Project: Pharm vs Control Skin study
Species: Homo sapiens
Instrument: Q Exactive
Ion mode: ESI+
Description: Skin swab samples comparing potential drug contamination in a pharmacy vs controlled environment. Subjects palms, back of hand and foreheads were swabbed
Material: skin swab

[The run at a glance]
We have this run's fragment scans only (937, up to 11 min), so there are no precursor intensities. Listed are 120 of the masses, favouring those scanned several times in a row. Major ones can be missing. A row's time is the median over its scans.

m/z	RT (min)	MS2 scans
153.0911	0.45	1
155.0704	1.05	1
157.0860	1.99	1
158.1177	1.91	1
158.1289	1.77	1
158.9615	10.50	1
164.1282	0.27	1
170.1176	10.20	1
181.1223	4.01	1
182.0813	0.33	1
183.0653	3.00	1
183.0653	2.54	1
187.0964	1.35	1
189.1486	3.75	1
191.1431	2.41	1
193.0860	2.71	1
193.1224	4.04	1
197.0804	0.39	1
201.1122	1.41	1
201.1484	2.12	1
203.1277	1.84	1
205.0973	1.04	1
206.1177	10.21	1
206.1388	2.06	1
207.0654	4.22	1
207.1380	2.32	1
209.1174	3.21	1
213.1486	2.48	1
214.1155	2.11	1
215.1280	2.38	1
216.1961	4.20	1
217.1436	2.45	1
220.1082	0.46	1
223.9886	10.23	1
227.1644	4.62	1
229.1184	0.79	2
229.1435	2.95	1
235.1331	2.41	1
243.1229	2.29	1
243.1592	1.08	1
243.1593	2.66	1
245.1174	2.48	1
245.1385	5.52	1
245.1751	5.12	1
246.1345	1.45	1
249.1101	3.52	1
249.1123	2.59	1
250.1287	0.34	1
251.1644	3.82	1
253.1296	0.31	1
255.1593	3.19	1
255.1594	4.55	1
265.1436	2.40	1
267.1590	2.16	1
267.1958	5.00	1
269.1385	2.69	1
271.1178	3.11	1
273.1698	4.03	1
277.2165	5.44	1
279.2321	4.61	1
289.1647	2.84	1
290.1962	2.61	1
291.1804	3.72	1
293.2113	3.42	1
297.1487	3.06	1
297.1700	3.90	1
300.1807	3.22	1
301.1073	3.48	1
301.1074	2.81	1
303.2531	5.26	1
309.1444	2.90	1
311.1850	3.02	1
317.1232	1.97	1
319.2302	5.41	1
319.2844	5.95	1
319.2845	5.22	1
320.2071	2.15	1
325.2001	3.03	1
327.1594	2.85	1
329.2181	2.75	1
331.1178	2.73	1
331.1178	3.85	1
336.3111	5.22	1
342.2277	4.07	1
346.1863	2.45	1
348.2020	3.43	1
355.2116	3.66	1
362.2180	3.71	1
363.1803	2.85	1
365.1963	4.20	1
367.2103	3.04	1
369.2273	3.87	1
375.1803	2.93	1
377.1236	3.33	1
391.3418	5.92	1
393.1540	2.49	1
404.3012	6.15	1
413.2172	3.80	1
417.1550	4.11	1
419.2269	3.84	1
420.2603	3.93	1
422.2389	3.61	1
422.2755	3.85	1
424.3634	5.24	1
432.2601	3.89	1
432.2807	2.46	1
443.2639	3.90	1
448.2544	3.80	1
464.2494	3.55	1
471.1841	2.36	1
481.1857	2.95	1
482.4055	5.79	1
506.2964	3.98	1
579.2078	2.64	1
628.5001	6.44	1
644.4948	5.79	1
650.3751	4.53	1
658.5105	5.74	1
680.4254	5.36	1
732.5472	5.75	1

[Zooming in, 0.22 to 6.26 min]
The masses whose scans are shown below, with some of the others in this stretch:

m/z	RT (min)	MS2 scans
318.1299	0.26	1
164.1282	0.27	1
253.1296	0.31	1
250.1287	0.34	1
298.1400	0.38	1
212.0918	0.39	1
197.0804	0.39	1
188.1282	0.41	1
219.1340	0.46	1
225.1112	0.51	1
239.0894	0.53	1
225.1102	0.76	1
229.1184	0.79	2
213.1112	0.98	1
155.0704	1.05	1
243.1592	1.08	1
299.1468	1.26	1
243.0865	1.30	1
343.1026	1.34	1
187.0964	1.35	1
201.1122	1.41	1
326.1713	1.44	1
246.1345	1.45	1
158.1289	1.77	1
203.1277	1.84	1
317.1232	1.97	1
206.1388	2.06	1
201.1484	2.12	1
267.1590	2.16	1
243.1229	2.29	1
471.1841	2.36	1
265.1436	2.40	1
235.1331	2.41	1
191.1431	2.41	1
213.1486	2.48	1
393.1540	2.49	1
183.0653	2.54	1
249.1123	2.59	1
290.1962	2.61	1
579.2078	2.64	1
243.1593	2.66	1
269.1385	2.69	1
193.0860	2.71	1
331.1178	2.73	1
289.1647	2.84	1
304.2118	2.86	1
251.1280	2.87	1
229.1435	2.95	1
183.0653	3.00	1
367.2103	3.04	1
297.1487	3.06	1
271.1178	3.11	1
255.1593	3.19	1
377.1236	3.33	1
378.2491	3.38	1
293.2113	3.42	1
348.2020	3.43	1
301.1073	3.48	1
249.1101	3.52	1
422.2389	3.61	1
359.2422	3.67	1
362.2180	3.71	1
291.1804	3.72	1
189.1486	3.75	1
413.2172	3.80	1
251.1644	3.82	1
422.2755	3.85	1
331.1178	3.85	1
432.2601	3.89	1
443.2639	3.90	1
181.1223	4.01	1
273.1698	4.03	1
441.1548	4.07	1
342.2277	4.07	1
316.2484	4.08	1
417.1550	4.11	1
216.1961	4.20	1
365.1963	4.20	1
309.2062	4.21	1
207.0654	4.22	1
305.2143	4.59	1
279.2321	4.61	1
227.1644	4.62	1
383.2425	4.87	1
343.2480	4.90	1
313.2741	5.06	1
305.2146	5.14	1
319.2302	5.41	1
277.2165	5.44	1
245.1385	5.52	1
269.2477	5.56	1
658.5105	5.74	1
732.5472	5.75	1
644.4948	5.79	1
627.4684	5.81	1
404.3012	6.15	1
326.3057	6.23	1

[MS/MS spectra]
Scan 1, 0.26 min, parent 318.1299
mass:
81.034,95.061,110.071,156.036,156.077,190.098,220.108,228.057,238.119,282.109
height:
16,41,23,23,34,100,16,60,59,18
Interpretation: Ion C12H20N3O7+, likely [M+H]+ of C12H19N3O7; structure open. Confidence 0.95.
Structure candidates for C12H19N3O7 [M+H]+, most likely first:
- <small>D</small>-Fructose-<small>L</small>-histidine, O=C(O)C(Cc1cnc[nH]1)NCC(=O)C(O)C(O)C(O)CO (0.19)
- N-(1-Deoxy-1-fructosyl)histidine, O=C(O)C(Cc1c[nH]cn1)NCC1(O)OC(CO)C(O)C1O (0.12)
- O=C(O)C(Cc1cnc[nH]1)NCC1(O)OCC(O)C(O)C1O (0.05)
- none of these (0.64)
Peak assignments:
- 81.034 = C5H5O+
- 95.061 = C5H7N2+
- 110.071 = C5H8N3+
- 156.077 = C6H10N3O2+
- 190.098 = C10H12N3O+
- 220.108 = C11H14N3O2+
- 238.119 = C11H16N3O3+ (CH4O4 lost)
- 282.109 = C12H16N3O5+ (2 H2O lost)

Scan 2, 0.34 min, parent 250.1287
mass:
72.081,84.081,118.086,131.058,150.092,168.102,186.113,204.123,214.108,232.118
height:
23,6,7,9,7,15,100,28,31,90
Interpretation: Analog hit: a known compound | CC(C)CC(NC(C=O)C(O)C(O)C(O)CO)C(=O)O | [M+H]+ | delta -44.0262 | -C2H4O. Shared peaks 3, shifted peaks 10. That gives C10H19NO6 ([M+H]+). The scaffold is a hypothesis.
Peak assignments:
- 84.081 = C5H10N+
- 150.092 = C9H12NO+
- 168.102 = C9H14NO2+
- 186.113 = C9H16NO3+ (CH2O2 + H2O lost)
- 204.123 = C9H18NO4+ (CH2O2 lost)
- 214.108 = C10H16NO4+ (2 H2O lost)
- 232.118 = C10H18NO5+ (H2O lost)

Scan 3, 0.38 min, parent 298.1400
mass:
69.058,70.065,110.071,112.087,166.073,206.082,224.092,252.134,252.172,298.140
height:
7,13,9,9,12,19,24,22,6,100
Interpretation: Ion formula probably C13H20N3O5+. Confidence 0.61.
Structure candidates for C13H19N3O5 [M+H]+, most likely first:
- O=C(O)CCCCCC(=O)NC(Cc1cnc[nH]1)C(=O)O (in silico) (0.16)
- none of these (0.84)
Peak assignments:
- 70.065 = C4H8N+
- 110.071 = C5H8N3+
- 112.087 = C5H10N3+
- 206.082 = C11H12NO3+ (C2H8N2O2 lost)
- 224.092 = C11H14NO4+ (C2H6N2O lost)
- 252.134 = C12H18N3O3+ (CH2O2 lost)
- 298.140 = C13H20N3O5+ precursor

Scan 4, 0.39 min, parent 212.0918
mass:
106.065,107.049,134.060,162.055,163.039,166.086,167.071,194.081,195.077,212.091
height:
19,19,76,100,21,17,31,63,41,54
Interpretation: Ion formula C10H14NO4+; adduct and structure open. Confidence 1.00.
Peak assignments:
- 106.065 = C7H8N+
- 107.049 = C7H7O+
- 134.060 = C8H8NO+ (C2H6O3 lost)
- 162.055 = C9H8NO2+
- 163.039 = C9H7O3+
- 166.086 = C9H12NO2+ (CH2O2 lost)
- 167.071 = C9H11O3+ (CH3NO lost)
- 194.081 = C10H12NO3+ (H2O lost)
- 212.091 = C10H14NO4+ precursor

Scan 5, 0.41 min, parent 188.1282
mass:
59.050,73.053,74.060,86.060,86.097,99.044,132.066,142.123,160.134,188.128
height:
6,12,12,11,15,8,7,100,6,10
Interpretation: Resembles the [M+H]+ spectrum of 2-methyl-2-(piperidin-1-yl)propanoic acid (CC(C)(C(=O)O)N1CCCCC1, m/z 172.1332); the precursor differs by +O. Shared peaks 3, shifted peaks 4. Formula C9H17NO3, [M+H]+. The formula is firmer than the structure.
Peak assignments:
- 59.050 = C3H7O+
- 74.060 = C3H8NO+
- 86.060 = C4H8NO+
- 86.097 = C5H12N+
- 142.123 = C8H16NO+ (CH2O2 lost)
- 188.128 = C9H18NO3+ precursor

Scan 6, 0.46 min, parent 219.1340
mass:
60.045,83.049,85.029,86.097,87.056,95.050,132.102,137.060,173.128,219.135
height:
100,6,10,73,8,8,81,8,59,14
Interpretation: Neutral formula C9H18N2O4 ([M+H]+); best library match Serylleucine, SMILES CC(C)CC(NC(=O)C(N)CO)C(=O)O. No standard was run, so an isomer is possible.
Peak assignments:
- 60.045 = C2H6NO+
- 86.097 = C5H12N+
- 87.056 = C3H7N2O+
- 132.102 = C6H14NO2+ (C3H5NO2 lost)
- 173.128 = C8H17N2O2+ (CH2O2 lost)
- 219.135 = C9H19N2O4+ precursor

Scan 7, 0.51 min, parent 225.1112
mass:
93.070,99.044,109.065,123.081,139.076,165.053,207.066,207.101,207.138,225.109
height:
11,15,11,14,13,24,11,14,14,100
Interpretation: Neutral losses: H2O to 207.101. Small ions: 139.076 C8H11O2+, 109.065 C7H9O+, 99.044 C5H7O2+, 93.070 C7H9+. No formula scored well. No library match.

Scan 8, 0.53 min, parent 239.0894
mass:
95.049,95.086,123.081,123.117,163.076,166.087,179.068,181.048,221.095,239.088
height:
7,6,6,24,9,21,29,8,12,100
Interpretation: Neutral losses: C2H4O2 to 179.068. Small ions: 166.087 C9H12NO2+, 95.086 C7H11+, 95.049 C6H7O+. No formula scored well. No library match.

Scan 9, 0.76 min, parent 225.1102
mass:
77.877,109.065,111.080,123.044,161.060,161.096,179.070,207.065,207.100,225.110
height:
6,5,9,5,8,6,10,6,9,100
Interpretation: Ion formula probably C10H18NaO4+. This spectrum alone may not be enough to confirm it. Confidence 0.68.
Peak assignments:
- 109.065 = C7H9O+
- 111.080 = C7H11O+
- 123.044 = C7H7O2+
- 207.100 = C10H16NaO3+ (H2O lost)
- 225.110 = C10H18NaO4+ precursor

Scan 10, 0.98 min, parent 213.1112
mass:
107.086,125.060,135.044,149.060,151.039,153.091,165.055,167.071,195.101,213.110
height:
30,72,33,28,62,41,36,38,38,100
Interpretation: Neutral losses: H2O to 195.101, C2H6O to 167.071, C2H4O2 to 153.091. Small ions: 167.071 C9H11O3+, 153.091 C9H13O2+, 125.060 C7H9O2+, 107.086 C8H11+. No formula scored well. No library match.

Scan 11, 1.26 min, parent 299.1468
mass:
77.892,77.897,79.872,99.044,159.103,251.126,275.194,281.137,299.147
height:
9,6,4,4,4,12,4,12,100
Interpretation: Ion formula probably C13H24NaO6+.

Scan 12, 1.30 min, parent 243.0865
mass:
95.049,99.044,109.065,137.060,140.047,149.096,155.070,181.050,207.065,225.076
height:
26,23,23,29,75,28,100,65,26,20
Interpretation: Tentatively 2,3-dihydroxy-1-(4-hydroxy-3,5-dimethoxyphenyl)propan-1-one, COc1cc(C(=O)C(O)CO)cc(OC)c1O (C11H14O6, [M+H]+). Confidence 0.58.
Structure candidates for C11H14O6 [M+H]+, most likely first:
- 2,3-dihydroxy-1-(4-hydroxy-3,5-dimethoxyphenyl)propan-1-one, COc1cc(C(=O)C(O)CO)cc(OC)c1O (0.58)
- methyl 2-hydroxy-2-(4-hydroxy-3,5-dimethoxyphenyl)acetate, COC(=O)C(O)c1cc(OC)c(O)c(OC)c1 (0.03)
- none of these (0.39)
Peak assignments:
- 95.049 = C6H7O+
- 99.044 = C5H7O2+
- 109.065 = C7H9O+
- 137.060 = C8H9O2+
- 140.047 = C7H8O3+•
- 155.070 = C8H11O3+ (C3H4O3 lost)
- 181.050 = C9H9O4+ (C2H6O2 lost)
- 207.065 = C11H11O4+ (2 H2O lost)
- 225.076 = C11H13O5+ (H2O lost)

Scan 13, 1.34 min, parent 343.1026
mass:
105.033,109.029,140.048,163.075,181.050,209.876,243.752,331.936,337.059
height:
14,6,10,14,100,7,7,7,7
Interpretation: Tentatively COc1cc(C(=O)OCC2OC(O)C(O)C(O)C2O)cc(OC)c1O or a related isomer (C15H20O10, [M+H-H2O]+). Confidence 0.70.
Peak assignments:
- 105.033 = C7H5O+
- 109.029 = C6H5O2+
- 163.075 = C10H11O2+
- 181.050 = C9H9O4+

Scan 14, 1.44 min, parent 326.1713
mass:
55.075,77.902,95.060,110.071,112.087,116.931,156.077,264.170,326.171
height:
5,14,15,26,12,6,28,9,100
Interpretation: Ion C15H24N3O5+, likely [M+H]+ of C15H23N3O5; structure open. Confidence 0.70.
Structure candidates for C15H23N3O5 [M+H]+, most likely first:
- O=C(O)CCCCCCCC(=O)NC(Cc1cnc[nH]1)C(=O)O (in silico) (0.14)
- CC(CC(=O)OC(C)(C)C)C(=O)NC(CC1C=NC=N1)C(=O)O (0.04)
- none of these (0.82)
Peak assignments:
- 95.060 = C5H7N2+
- 110.071 = C5H8N3+
- 112.087 = C5H10N3+
- 156.077 = C6H10N3O2+
- 326.171 = C15H24N3O5+ precursor

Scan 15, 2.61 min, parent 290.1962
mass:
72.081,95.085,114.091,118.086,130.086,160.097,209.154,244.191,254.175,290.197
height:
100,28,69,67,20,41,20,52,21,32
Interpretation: Ion C14H28NO5+, likely [M+H]+ of C14H27NO5; structure open. Confidence 0.96.
Peak assignments:
- 72.081 = C4H10N+
- 95.085 = C7H11+
- 114.091 = C6H12NO+
- 118.086 = C5H12NO2+
- 130.086 = C6H12NO2+
- 160.097 = C7H14NO3+
- 209.154 = C13H21O2+
- 244.191 = C13H26NO3+ (CH2O2 lost)
- 254.175 = C14H24NO3+ (2 H2O lost)
- 290.197 = C14H28NO5+ precursor

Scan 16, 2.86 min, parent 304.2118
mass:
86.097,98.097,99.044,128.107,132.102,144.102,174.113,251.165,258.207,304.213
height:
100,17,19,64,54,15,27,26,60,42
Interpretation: Ion C15H30NO5+, likely [M+H]+ of C15H29NO5; structure open. Confidence 0.95.
Peak assignments:
- 86.097 = C5H12N+
- 98.097 = C6H12N+
- 99.044 = C5H7O2+
- 128.107 = C7H14NO+
- 132.102 = C6H14NO2+
- 144.102 = C7H14NO2+
- 174.113 = C8H16NO3+
- 251.165 = C15H23O3+ (2 H2O + NH3 lost)
- 258.207 = C14H28NO3+ (CH2O2 lost)
- 304.213 = C15H30NO5+ precursor

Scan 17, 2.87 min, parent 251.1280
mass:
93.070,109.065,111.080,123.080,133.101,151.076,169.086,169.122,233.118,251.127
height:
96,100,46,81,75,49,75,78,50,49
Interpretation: Ion formula C14H19O4+; adduct and structure open. Confidence 1.00.
Peak assignments:
- 93.070 = C7H9+
- 109.065 = C7H9O+
- 111.080 = C7H11O+
- 133.101 = C10H13+
- 151.076 = C9H11O2+
- 169.086 = C9H13O3+ (C5H6O lost)
- 169.122 = C10H17O2+ (C4H2O2 lost)
- 233.118 = C14H17O3+ (H2O lost)
- 251.127 = C14H19O4+ precursor

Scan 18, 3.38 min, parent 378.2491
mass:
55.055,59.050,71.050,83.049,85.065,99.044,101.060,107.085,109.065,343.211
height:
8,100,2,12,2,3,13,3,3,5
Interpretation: Ion C18H36NO7+, likely [M+NH4]+ of C18H32O7; structure open. Confidence 0.96.
Peak assignments:
- 55.055 = C4H7+
- 59.050 = C3H7O+
- 83.049 = C5H7O+
- 101.060 = C5H9O2+

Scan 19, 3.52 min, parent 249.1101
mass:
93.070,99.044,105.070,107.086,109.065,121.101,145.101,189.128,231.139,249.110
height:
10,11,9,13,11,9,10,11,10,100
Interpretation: Ion C12H18NaO4+, likely [M+Na]+ of C12H18O4; structure open. Confidence 0.91.
Peak assignments:
- 93.070 = C7H9+
- 99.044 = C5H7O2+
- 105.070 = C8H9+
- 107.086 = C8H11+
- 109.065 = C7H9O+
- 121.101 = C9H13+
- 145.101 = C11H13+
- 249.110 = C12H18NaO4+ precursor

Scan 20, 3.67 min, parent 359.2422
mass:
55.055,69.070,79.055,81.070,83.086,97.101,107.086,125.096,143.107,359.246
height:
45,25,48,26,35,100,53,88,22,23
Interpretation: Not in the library, but it fragments like Bonactin (CCC(O)CC1CCC(C(C)C(=O)OC(C)CC2CCC(C(C)C(=O)O)O2)O1) offset by -42.0106 = -C2H2O. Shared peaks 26, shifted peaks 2. So [M+H]+ of C19H34O6. The formula is firmer than the structure.
Peak assignments:
- 55.055 = C4H7+
- 69.070 = C5H9+
- 79.055 = C6H7+
- 81.070 = C6H9+
- 83.086 = C6H11+
- 97.101 = C7H13+
- 107.086 = C8H11+
- 125.096 = C8H13O+
- 143.107 = C8H15O2+
- 359.246 = C19H35O6+ precursor

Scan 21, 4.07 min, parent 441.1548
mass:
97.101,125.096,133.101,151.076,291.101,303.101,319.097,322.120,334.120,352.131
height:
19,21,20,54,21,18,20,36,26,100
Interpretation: Ion formula probably C24H25O8+. Confidence 0.56.
Peak assignments:
- 97.101 = C7H13+
- 125.096 = C8H13O+
- 133.101 = C10H13+
- 151.076 = C9H11O2+
- 291.101 = C19H15O3+
- 303.101 = C20H15O3+
- 319.097 = C20H15O4+
- 322.120 = C20H18O4+•
- 334.120 = C21H18O4+•
- 352.131 = C21H20O5+•

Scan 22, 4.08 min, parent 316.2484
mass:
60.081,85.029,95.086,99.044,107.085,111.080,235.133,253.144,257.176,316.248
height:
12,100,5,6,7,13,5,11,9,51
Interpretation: CAR 10:0, C17H33NO4, [M+H]+; acylcarnitine by its class-specific fragments.
Peak assignments:
- 60.081 = C3H10N+
- 85.029 = C4H5O2+
- 95.086 = C7H11+
- 99.044 = C5H7O2+
- 107.085 = C8H11+
- 111.080 = C7H11O+
- 316.248 = C17H34NO4+ precursor

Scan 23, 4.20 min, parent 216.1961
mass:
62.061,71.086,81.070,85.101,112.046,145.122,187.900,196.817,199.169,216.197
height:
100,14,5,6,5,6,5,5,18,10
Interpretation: Ion formula C12H26NO2+; adduct and structure open. Confidence 1.00.
Peak assignments:
- 62.061 = C2H8NO+
- 71.086 = C5H11+
- 81.070 = C6H9+
- 85.101 = C6H13+
- 145.122 = C8H17O2+ (C4H9N lost)
- 199.169 = C12H23O2+ (NH3 lost)
- 216.197 = C12H26NO2+ precursor

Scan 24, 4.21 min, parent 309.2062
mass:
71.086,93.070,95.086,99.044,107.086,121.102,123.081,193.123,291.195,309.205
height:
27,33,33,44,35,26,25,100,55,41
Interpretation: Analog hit: FA 18:3;O2 | [M+H-H2O]+ | delta +15.9949 | +O. (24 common, 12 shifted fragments) That gives C18H29O4+. The scaffold is a hypothesis.
Peak assignments:
- 71.086 = C5H11+
- 93.070 = C7H9+
- 95.086 = C7H11+
- 99.044 = C5H7O2+
- 107.086 = C8H11+
- 121.102 = C9H13+
- 193.123 = C12H17O2+
- 291.195 = C18H27O3+ (H2O lost)
- 309.205 = C18H29O4+ precursor

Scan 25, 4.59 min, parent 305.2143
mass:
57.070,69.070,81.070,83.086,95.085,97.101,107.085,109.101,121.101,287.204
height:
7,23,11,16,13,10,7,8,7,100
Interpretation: Ion C16H33O3S+, likely [M+H]+ of C16H32O3S; structure open. Confidence 0.95.
Peak assignments:
- 57.070 = C4H9+
- 69.070 = C5H9+
- 81.070 = C6H9+
- 83.086 = C6H11+
- 95.085 = C7H11+
- 97.101 = C7H13+
- 107.085 = C8H11+
- 109.101 = C8H13+
- 121.101 = C9H13+
- 287.204 = C16H31O2S+ (H2O lost)

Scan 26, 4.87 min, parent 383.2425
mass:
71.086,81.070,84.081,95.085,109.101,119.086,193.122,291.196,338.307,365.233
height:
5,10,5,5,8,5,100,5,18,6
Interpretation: Ion formula probably C21H35O6+. A better scan would help confirm this. Confidence 0.76.
Peak assignments:
- 71.086 = C5H11+
- 81.070 = C6H9+
- 95.085 = C7H11+
- 109.101 = C8H13+
- 119.086 = C9H11+
- 193.122 = C12H17O2+
- 291.196 = C18H27O3+ (C3H8O3 lost)
- 365.233 = C21H33O5+ (H2O lost)

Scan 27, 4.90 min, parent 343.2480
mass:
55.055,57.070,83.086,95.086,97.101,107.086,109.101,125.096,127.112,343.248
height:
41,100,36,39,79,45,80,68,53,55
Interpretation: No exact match. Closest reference: FA 18:2;O ([M+H]+ 297.2424), shifted by +46.0055 (+CH2O2). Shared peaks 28, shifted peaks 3. That gives C19H34O5 ([M+H]+). The scaffold is a hypothesis.
Peak assignments:
- 55.055 = C4H7+
- 57.070 = C4H9+
- 83.086 = C6H11+
- 95.086 = C7H11+
- 97.101 = C7H13+
- 107.086 = C8H11+
- 109.101 = C8H13+
- 125.096 = C8H13O+
- 343.248 = C19H35O5+ precursor

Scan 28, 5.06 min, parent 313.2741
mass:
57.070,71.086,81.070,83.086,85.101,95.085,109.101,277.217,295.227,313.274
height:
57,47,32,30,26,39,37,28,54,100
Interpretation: Ion formula C19H37O3+; adduct and structure open. Confidence 1.00.
Peak assignments:
- 57.070 = C4H9+
- 71.086 = C5H11+
- 81.070 = C6H9+
- 83.086 = C6H11+
- 85.101 = C6H13+
- 95.085 = C7H11+
- 109.101 = C8H13+
- 313.274 = C19H37O3+ precursor

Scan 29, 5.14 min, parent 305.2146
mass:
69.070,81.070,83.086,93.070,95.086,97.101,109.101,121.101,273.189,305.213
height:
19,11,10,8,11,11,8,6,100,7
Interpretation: Ion formula probably C16H33O3S+. Confidence 0.51.
Peak assignments:
- 69.070 = C5H9+
- 81.070 = C6H9+
- 83.086 = C6H11+
- 93.070 = C7H9+
- 95.086 = C7H11+
- 97.101 = C7H13+
- 109.101 = C8H13+
- 121.101 = C9H13+
- 273.189 = C15H29O2S+ (CH4O lost)
- 305.213 = C16H33O3S+ precursor

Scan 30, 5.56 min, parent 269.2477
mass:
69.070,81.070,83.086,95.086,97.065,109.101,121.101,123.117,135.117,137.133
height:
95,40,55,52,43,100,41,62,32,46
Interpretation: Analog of FA 18:1; mass difference -14.0157, -CH2. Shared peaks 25, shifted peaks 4. That gives C17H32O2 ([M+H]+). Probably one CH2 fewer (demethylated form or lower homolog); the site is not known. The scaffold is a hypothesis.
Peak assignments:
- 69.070 = C5H9+
- 81.070 = C6H9+
- 83.086 = C6H11+
- 95.086 = C7H11+
- 97.065 = C6H9O+
- 109.101 = C8H13+
- 121.101 = C9H13+
- 123.117 = C9H15+
- 135.117 = C10H15+
- 137.133 = C10H17+

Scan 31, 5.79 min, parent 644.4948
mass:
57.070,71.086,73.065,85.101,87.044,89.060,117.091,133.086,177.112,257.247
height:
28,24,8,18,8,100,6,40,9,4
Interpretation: Tentatively CCCCCCCCCCCCOCCOCCOCCOCCOCCOCCOCCOCCOCCOCCO or a related isomer (C32H66O11, [M+NH4]+). Confidence 0.54.
Peak assignments:
- 57.070 = C4H9+
- 71.086 = C5H11+
- 73.065 = C4H9O+
- 85.101 = C6H13+
- 87.044 = C4H7O2+
- 89.060 = C4H9O2+
- 117.091 = C6H13O2+
- 133.086 = C6H13O3+
- 177.112 = C8H17O4+

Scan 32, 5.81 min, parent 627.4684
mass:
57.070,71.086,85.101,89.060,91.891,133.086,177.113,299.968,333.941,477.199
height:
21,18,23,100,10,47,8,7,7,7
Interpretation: Comes out with scan 31, and together they fit one molecule, C32H66O11, as [M+NH4]+ there and [M+H]+ here. That would make the ion C32H67O11+.
Structure candidates for C32H66O11 [M+H]+, most likely first:
- CCCCCCCCCCCCOCCOCCOCCOCCOCCOCCOCCOCCOCCOCCO (0.50)
- CC(C)CC(C)CC(CC(C)C)OCCOCCOCCOCCOCCOCCOCCOCCOCCOCCO (0.05)
- none of these (0.45)
Peak assignments:
- 57.070 = C4H9+
- 71.086 = C5H11+
- 85.101 = C6H13+
- 89.060 = C4H9O2+
- 133.086 = C6H13O3+
- 177.113 = C8H17O4+

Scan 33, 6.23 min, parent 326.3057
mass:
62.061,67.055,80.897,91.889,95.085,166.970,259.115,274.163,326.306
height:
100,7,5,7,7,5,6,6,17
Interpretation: Level 3: NAE 18:1 | C20H39NO2 | [M+H]+. Double-bond position and branching are not determined.
Peak assignments:
- 62.061 = C2H8NO+
- 67.055 = C5H7+
- 95.085 = C7H11+
- 326.306 = C20H40NO2+ precursor

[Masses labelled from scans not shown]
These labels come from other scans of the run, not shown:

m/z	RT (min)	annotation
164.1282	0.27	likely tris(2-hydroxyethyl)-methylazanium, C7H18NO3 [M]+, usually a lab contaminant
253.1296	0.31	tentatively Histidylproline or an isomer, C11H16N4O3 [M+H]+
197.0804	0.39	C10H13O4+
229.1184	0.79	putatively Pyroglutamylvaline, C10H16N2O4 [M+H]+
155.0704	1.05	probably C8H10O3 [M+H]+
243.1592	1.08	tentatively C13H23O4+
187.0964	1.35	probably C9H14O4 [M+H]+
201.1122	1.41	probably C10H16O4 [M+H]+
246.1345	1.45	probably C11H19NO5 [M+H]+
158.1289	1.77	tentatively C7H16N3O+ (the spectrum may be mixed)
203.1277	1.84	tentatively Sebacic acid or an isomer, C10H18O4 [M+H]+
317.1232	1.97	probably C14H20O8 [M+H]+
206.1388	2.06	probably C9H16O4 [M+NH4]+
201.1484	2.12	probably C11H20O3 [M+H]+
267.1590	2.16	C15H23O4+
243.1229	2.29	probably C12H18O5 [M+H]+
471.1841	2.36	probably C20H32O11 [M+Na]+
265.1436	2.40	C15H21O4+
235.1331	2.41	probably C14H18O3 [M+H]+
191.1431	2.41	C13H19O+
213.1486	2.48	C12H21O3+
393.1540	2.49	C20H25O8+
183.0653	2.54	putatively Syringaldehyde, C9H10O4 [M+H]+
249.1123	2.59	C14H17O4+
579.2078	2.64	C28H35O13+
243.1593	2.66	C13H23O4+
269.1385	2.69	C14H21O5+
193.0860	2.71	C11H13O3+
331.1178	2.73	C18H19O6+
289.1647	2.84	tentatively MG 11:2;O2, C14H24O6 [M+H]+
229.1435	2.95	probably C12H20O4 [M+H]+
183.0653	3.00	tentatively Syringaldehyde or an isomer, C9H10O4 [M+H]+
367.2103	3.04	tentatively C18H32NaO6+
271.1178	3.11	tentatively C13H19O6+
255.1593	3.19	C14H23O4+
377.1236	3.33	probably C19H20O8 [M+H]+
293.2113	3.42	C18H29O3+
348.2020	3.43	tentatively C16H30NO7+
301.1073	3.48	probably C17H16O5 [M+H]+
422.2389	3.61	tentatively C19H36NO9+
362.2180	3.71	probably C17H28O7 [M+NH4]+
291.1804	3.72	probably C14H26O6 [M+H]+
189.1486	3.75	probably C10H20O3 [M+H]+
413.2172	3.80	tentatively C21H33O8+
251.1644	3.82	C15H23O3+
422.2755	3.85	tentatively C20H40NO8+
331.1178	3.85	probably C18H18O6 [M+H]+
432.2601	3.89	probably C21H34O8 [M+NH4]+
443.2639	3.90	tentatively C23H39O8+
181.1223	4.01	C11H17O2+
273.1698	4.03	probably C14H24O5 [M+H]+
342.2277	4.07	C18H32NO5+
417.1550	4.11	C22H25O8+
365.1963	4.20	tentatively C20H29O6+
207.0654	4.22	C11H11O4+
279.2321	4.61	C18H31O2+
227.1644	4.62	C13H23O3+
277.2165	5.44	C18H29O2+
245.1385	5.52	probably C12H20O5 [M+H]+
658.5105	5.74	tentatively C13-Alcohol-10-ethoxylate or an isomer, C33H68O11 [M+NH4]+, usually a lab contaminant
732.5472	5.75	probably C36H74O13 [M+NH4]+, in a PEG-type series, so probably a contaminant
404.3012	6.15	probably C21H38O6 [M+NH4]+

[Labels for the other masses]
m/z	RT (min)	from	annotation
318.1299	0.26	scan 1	probably C12H19N3O7 [M+H]+
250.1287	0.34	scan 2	probably C10H19NO6 [M+H]+
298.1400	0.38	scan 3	tentatively C13H20N3O5+
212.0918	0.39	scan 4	C10H14NO4+
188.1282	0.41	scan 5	probably C9H17NO3 [M+H]+
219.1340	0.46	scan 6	putatively Serylleucine or an isomer, C9H18N2O4 [M+H]+
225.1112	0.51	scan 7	no label
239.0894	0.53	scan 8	no label
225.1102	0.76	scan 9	tentatively C10H18NaO4+
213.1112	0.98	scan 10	no label
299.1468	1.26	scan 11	tentatively C13H24NaO6+
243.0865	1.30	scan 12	tentatively 2,3-dihydroxy-1-(4-hydroxy-3,5-dimethoxyphenyl)propan-1-one, C11H14O6 [M+H]+
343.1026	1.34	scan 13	tentatively COc1cc(C(=O)OCC2OC(O)C(O)C(O)C2O)cc(OC)c1O or an isomer, C15H20O10 [M+H-H2O]+
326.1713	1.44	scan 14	probably C15H23N3O5 [M+H]+
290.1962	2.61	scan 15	probably C14H27NO5 [M+H]+
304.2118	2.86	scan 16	probably C15H29NO5 [M+H]+
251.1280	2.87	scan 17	C14H19O4+
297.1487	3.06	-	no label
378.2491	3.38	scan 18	probably C18H32O7 [M+NH4]+
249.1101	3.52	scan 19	probably C12H18O4 [M+Na]+
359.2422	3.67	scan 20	probably C19H34O6 [M+H]+
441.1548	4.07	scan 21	tentatively C24H25O8+
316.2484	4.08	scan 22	CAR 10:0, C17H33NO4 [M+H]+
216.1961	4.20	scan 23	C12H26NO2+
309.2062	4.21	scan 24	C18H29O4+
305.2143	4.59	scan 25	probably C16H32O3S [M+H]+
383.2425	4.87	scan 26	tentatively C21H35O6+
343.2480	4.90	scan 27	probably C19H34O5 [M+H]+
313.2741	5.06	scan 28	C19H37O3+
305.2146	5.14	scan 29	tentatively C16H33O3S+
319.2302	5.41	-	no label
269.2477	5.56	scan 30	probably C17H32O2 [M+H]+
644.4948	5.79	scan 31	tentatively CCCCCCCCCCCCOCCOCCOCCOCCOCCOCCOCCOCCOCCOCCO or an isomer, C32H66O11 [M+NH4]+, usually a lab contaminant
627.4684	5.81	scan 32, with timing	probably [M+H]+ of the molecule that gives 644.4948 (tentatively CCCCCCCCCCCCOCCOCCOCCOCCOCCOCCOCCOCCOCCOCCO or an isomer), usually a lab contaminant
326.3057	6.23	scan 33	NAE 18:1, C20H39NO2 [M+H]+

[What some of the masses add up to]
- At 5.79 min, 2 masses probably come from one molecule, tentatively CCCCCCCCCCCCOCCOCCOCCOCCOCCOCCOCCOCCOCCOCCO or an isomer (C32H66O11), usually a lab contaminant: 644.4948 [M+NH4]+ and 627.4684 [M+H]+.